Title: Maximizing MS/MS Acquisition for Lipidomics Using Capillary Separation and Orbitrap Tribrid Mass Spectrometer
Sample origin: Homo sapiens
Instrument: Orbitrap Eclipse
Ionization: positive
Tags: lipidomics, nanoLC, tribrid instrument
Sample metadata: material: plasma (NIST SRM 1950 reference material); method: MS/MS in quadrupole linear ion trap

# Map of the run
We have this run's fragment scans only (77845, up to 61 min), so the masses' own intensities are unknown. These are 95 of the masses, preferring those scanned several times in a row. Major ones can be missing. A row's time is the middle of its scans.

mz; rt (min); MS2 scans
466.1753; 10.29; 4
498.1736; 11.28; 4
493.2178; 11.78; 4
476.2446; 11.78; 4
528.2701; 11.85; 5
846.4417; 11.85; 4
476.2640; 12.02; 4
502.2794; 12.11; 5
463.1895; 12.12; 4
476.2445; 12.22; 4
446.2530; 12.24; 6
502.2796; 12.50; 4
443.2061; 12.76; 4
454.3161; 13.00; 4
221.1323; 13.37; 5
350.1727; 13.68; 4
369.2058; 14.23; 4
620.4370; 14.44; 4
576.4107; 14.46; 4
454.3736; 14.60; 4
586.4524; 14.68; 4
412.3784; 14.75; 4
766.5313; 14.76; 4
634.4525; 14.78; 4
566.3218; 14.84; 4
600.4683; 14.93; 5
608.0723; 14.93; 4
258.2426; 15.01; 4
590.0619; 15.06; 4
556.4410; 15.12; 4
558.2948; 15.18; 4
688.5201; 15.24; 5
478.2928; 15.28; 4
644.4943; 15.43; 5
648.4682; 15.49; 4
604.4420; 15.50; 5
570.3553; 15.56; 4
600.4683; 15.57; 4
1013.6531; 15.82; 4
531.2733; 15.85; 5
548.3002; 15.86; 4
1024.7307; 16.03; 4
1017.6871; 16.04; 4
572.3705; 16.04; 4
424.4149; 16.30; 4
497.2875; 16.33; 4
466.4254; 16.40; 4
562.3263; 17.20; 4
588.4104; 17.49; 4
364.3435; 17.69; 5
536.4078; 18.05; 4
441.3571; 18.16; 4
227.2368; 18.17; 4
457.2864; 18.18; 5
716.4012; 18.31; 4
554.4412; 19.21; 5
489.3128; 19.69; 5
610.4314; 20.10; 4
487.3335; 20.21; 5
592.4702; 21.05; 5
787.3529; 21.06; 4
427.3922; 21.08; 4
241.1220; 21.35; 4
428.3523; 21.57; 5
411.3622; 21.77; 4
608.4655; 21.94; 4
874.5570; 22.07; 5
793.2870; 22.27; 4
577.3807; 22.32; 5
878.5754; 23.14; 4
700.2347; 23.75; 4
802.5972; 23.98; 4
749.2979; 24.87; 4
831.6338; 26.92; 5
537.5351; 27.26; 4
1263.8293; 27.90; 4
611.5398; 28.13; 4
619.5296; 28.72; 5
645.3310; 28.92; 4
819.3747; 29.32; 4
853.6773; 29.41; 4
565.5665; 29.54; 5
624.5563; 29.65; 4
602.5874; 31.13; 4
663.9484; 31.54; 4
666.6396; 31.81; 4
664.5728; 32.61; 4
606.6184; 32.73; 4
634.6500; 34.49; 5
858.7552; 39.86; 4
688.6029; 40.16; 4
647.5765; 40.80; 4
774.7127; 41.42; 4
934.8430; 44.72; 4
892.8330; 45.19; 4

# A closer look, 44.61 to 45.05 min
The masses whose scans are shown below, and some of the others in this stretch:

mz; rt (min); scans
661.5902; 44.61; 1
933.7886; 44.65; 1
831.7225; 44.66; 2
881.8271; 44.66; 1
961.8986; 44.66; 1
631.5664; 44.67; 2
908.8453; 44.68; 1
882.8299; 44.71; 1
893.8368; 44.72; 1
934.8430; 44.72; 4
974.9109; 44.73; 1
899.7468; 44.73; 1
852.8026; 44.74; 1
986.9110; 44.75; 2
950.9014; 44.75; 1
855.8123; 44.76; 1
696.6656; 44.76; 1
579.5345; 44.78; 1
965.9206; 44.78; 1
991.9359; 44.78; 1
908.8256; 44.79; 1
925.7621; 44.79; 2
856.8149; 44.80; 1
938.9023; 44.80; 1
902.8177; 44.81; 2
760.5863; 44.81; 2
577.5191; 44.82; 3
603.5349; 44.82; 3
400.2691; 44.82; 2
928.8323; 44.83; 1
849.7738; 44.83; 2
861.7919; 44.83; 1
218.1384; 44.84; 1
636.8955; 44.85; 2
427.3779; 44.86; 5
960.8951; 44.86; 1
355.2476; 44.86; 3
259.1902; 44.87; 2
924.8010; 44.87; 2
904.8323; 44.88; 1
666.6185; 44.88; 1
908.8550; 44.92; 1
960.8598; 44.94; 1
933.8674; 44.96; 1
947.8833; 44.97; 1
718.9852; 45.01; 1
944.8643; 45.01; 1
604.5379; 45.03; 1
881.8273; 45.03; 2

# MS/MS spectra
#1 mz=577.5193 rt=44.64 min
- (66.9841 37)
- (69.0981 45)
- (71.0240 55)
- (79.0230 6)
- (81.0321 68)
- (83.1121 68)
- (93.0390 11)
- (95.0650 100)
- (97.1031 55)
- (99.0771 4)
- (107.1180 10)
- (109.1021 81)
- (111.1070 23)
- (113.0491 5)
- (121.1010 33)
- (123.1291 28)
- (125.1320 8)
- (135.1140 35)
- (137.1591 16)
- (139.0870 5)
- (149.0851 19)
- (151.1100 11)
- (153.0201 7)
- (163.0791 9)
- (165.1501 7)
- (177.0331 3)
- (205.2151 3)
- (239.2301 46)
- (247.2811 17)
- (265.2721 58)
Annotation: Tentative composition C37H69O4+.

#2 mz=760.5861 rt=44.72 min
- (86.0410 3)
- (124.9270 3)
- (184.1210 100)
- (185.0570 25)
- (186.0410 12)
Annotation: Ion formula C42H83NO8P+; adduct and structure open. This scan alone may not settle the call. Much of the strong signal is not assigned to this ion.

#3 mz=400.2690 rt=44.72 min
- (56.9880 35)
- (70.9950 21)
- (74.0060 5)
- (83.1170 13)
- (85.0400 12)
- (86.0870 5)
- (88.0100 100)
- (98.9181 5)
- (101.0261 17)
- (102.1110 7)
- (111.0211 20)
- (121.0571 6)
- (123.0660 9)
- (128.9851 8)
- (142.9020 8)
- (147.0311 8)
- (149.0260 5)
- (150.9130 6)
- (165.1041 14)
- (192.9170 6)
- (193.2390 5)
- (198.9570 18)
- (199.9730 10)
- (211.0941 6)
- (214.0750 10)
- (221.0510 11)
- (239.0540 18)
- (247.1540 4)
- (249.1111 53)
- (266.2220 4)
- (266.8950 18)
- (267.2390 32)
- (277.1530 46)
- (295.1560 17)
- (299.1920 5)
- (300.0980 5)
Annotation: No formula scored well. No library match.

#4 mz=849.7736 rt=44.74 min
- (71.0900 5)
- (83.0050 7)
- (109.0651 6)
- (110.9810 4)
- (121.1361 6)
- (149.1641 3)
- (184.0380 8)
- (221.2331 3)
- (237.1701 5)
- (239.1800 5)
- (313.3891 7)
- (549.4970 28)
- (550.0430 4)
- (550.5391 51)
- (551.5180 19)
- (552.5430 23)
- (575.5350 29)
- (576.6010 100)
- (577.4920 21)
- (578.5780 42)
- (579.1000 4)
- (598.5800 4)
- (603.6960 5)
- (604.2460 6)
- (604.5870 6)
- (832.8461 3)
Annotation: Tentative composition C53H102NO6+. The selected precursor is its M+1 isotope peak.

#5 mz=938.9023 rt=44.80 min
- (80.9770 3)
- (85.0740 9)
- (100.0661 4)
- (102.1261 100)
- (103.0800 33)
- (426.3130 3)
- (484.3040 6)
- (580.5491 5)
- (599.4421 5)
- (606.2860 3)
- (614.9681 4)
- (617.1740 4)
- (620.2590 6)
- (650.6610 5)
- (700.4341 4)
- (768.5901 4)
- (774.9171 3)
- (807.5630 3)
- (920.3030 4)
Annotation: Tentative composition C59H118NO6+. The selected precursor is its M+2 isotope peak.

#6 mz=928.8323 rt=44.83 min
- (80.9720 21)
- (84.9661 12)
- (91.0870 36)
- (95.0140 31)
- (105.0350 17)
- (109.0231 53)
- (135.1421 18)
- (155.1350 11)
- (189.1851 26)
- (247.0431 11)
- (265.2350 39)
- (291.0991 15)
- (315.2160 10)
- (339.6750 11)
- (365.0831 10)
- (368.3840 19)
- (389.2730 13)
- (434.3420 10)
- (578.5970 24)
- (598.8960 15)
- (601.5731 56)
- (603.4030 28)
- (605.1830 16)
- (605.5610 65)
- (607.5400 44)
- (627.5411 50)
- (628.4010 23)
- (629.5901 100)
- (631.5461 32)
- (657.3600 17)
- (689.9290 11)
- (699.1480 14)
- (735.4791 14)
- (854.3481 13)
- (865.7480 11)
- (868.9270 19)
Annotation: Ion formula C59H110NO6+; adduct and structure open. Much of the strong signal is not assigned to this ion.

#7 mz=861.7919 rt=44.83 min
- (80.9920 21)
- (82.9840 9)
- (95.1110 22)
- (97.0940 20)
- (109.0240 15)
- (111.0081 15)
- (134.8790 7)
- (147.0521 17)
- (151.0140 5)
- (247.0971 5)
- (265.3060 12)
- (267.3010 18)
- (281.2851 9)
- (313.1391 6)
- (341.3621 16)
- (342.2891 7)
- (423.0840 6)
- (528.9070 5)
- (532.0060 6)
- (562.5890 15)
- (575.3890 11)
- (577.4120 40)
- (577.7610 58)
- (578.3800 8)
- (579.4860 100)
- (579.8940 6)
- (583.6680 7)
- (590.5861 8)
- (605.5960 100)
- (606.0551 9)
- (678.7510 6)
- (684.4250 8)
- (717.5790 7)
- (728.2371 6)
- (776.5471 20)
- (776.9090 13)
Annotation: Tentative composition C55H105O6+. This ion alone may not settle the call. Much of the strong signal is not assigned to this ion.

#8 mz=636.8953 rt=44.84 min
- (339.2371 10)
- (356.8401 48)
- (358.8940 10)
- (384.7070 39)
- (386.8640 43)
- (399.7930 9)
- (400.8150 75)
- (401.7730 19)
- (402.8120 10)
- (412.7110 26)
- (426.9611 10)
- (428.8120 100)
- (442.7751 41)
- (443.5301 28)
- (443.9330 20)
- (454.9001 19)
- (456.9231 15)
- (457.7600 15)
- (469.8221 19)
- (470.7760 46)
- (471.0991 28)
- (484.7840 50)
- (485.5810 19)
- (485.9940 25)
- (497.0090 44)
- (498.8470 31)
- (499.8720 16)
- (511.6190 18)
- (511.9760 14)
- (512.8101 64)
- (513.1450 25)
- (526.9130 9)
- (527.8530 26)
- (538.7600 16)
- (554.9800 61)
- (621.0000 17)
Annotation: Reads as inorganic or metal-containing ion. Confidence 0.65.

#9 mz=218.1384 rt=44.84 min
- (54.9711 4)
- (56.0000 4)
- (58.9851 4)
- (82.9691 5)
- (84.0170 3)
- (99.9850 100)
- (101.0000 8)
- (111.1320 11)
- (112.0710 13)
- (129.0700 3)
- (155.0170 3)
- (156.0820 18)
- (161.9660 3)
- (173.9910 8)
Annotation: Tentative composition C10H20NO4+. This scan alone may not settle the call. Much of the strong signal is not assigned to this ion.

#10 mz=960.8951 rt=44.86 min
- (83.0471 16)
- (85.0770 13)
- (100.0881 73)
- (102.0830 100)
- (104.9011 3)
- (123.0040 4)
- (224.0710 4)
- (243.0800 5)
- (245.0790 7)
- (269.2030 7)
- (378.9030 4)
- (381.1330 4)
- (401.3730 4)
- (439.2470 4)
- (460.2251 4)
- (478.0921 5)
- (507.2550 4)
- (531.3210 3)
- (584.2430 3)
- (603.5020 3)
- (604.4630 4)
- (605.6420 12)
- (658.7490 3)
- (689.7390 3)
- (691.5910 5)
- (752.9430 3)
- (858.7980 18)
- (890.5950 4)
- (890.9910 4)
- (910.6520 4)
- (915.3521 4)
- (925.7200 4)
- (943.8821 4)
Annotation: Tentative composition C61H118NO6+. Much of the strong signal is not assigned to this ion.

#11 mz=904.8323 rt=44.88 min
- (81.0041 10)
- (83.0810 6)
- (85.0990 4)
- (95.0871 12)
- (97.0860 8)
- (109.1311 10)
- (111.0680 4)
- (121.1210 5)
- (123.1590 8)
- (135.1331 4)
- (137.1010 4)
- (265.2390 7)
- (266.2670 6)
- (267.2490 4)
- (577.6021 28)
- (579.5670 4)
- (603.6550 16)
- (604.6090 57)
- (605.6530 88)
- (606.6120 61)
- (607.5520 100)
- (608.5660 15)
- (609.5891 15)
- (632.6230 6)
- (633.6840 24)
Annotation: Tentative composition C57H110NO6+.

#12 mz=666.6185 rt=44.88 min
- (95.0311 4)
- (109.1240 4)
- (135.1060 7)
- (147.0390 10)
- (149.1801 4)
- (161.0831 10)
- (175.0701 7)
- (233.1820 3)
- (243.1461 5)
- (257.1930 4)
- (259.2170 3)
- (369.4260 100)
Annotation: Ion formula C45H80NO2+; adduct and structure open. This scan alone may not settle the call. Much of the strong signal is not assigned to this ion.

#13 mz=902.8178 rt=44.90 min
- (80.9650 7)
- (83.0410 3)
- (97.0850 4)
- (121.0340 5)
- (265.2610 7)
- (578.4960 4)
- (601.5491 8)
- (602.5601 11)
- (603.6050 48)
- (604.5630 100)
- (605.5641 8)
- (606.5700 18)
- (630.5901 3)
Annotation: Ion formula C57H108NO6+; adduct and structure open. Confidence 0.92.
Peak formulas, by exact mass:
m/z 604.5630 C39H74NO3+
m/z 603.6050 C41H79O2+
m/z 602.5601 C40H74O3+•

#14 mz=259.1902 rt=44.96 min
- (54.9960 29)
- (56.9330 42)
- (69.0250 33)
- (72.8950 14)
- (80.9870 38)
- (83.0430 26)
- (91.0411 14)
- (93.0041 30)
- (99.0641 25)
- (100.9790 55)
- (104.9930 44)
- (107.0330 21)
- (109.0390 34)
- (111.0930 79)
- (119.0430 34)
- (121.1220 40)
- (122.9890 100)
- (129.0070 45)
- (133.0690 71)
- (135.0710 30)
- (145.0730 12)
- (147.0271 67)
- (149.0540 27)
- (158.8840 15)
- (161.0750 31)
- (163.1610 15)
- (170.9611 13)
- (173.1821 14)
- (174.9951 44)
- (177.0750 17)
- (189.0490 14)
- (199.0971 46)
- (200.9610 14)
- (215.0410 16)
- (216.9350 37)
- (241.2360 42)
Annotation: No formula scored well. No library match.

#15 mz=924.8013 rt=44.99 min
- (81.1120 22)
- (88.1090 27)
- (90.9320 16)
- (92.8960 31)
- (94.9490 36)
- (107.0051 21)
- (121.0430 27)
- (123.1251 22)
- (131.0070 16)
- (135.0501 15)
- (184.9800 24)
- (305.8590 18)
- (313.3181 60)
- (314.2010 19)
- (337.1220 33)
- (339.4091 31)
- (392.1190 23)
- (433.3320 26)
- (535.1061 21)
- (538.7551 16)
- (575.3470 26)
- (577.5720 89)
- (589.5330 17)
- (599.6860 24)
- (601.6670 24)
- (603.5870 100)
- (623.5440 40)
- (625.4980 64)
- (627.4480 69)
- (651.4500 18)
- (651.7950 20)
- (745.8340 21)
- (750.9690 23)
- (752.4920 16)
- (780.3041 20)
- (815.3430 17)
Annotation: Ion formula C59H106NO6+; adduct and structure open.

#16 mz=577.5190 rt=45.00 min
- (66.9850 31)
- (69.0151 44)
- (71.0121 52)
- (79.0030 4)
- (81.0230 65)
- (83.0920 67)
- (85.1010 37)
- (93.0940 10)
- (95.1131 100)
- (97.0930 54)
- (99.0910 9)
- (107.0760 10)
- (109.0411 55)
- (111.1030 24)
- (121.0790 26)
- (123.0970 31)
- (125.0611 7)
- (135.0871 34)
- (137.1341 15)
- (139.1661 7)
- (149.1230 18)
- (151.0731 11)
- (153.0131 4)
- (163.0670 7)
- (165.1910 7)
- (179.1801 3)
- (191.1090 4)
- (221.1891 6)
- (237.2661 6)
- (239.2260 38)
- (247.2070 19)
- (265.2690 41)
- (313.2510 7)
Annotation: Ion formula C37H69O4+; adduct and structure open. This scan alone may not settle the call.

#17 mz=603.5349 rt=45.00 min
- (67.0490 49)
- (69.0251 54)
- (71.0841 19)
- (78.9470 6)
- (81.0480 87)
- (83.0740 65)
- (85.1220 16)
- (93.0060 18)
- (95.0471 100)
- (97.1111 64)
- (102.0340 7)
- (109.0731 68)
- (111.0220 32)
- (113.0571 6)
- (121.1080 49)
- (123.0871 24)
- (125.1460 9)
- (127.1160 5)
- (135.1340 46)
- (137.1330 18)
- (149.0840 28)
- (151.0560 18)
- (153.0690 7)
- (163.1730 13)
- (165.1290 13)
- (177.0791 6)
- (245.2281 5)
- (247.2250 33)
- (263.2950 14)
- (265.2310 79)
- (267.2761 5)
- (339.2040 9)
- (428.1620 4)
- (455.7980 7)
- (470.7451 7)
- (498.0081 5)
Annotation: Ion formula C39H71O4+; adduct and structure open. This scan alone may not settle the call.

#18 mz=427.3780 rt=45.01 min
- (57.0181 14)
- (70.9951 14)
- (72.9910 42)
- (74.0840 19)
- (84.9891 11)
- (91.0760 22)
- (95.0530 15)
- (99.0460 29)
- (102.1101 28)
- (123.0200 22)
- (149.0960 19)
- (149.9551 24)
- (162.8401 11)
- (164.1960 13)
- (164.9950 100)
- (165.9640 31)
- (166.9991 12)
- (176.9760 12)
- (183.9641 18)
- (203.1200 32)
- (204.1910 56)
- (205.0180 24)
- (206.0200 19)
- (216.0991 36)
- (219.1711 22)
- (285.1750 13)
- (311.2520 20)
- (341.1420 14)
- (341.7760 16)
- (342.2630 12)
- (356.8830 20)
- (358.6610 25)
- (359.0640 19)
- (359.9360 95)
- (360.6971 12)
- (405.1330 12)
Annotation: Tentative composition C26H51O4+. Much of the strong signal is not assigned to this ion.

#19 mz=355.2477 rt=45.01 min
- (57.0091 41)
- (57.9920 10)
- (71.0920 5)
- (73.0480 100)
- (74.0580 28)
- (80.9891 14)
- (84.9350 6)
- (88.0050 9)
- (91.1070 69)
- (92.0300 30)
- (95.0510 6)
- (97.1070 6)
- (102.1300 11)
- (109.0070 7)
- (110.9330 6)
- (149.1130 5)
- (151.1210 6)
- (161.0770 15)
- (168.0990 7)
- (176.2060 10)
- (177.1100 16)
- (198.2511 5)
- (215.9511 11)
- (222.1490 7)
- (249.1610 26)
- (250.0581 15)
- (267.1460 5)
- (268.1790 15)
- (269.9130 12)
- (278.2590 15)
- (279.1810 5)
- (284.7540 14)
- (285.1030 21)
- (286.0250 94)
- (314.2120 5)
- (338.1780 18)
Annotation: Reads as siloxane background ion. This scan alone may not settle the call. Confidence 0.93.

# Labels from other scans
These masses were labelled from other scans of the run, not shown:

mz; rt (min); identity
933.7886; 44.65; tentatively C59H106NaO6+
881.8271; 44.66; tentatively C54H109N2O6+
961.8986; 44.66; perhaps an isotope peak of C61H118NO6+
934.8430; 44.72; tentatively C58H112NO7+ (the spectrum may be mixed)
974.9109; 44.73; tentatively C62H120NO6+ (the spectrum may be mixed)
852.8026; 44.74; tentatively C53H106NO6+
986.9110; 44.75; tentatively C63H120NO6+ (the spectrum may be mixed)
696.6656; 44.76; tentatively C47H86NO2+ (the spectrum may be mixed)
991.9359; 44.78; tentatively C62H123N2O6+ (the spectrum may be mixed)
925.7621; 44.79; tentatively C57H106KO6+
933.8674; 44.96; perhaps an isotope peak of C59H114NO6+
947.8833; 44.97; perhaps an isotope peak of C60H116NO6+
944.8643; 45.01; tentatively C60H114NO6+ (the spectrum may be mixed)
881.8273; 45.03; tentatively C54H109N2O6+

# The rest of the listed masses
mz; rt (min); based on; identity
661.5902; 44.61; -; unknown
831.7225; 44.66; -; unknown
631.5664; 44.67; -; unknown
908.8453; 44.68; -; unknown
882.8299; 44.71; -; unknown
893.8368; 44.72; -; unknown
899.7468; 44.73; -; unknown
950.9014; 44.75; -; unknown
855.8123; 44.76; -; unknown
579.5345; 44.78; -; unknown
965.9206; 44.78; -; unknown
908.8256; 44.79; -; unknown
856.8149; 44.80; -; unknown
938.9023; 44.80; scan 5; perhaps an isotope peak of C59H118NO6+
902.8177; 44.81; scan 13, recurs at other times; C57H108NO6+ (perhaps background, or a peak's tail)
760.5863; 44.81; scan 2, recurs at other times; probably C42H83NO8P+ (the spectrum may be mixed) (perhaps background, or a peak's tail)
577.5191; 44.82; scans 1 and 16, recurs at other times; tentatively C37H69O4+ (perhaps background, or a peak's tail)
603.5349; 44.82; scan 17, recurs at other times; probably C39H71O4+ (perhaps background, or a peak's tail)
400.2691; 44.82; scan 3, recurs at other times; unknown (perhaps background, or a peak's tail)
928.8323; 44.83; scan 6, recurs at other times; probably C59H110NO6+ (the spectrum may be mixed) (perhaps background, or a peak's tail)
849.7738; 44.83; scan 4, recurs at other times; perhaps an isotope peak of C53H102NO6+ (perhaps background, or a peak's tail)
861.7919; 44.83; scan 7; tentatively C55H105O6+ (the spectrum may be mixed)
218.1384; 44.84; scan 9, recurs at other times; tentatively C10H20NO4+ (the spectrum may be mixed) (perhaps background, or a peak's tail)
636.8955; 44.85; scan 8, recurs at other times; probably an inorganic or metal-containing ion (perhaps background, or a peak's tail)
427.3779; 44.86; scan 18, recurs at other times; tentatively C26H51O4+ (the spectrum may be mixed) (perhaps background, or a peak's tail)
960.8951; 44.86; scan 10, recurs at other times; tentatively C61H118NO6+ (the spectrum may be mixed) (perhaps background, or a peak's tail)
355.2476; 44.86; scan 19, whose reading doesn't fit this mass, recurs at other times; unknown (perhaps background, or a peak's tail)
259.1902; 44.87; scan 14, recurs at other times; unknown (perhaps background, or a peak's tail)
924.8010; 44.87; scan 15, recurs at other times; probably C59H106NO6+ (perhaps background, or a peak's tail)
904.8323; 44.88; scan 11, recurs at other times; tentatively C57H110NO6+ (perhaps background, or a peak's tail)
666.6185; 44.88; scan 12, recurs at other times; probably C45H80NO2+ (the spectrum may be mixed) (perhaps background, or a peak's tail)
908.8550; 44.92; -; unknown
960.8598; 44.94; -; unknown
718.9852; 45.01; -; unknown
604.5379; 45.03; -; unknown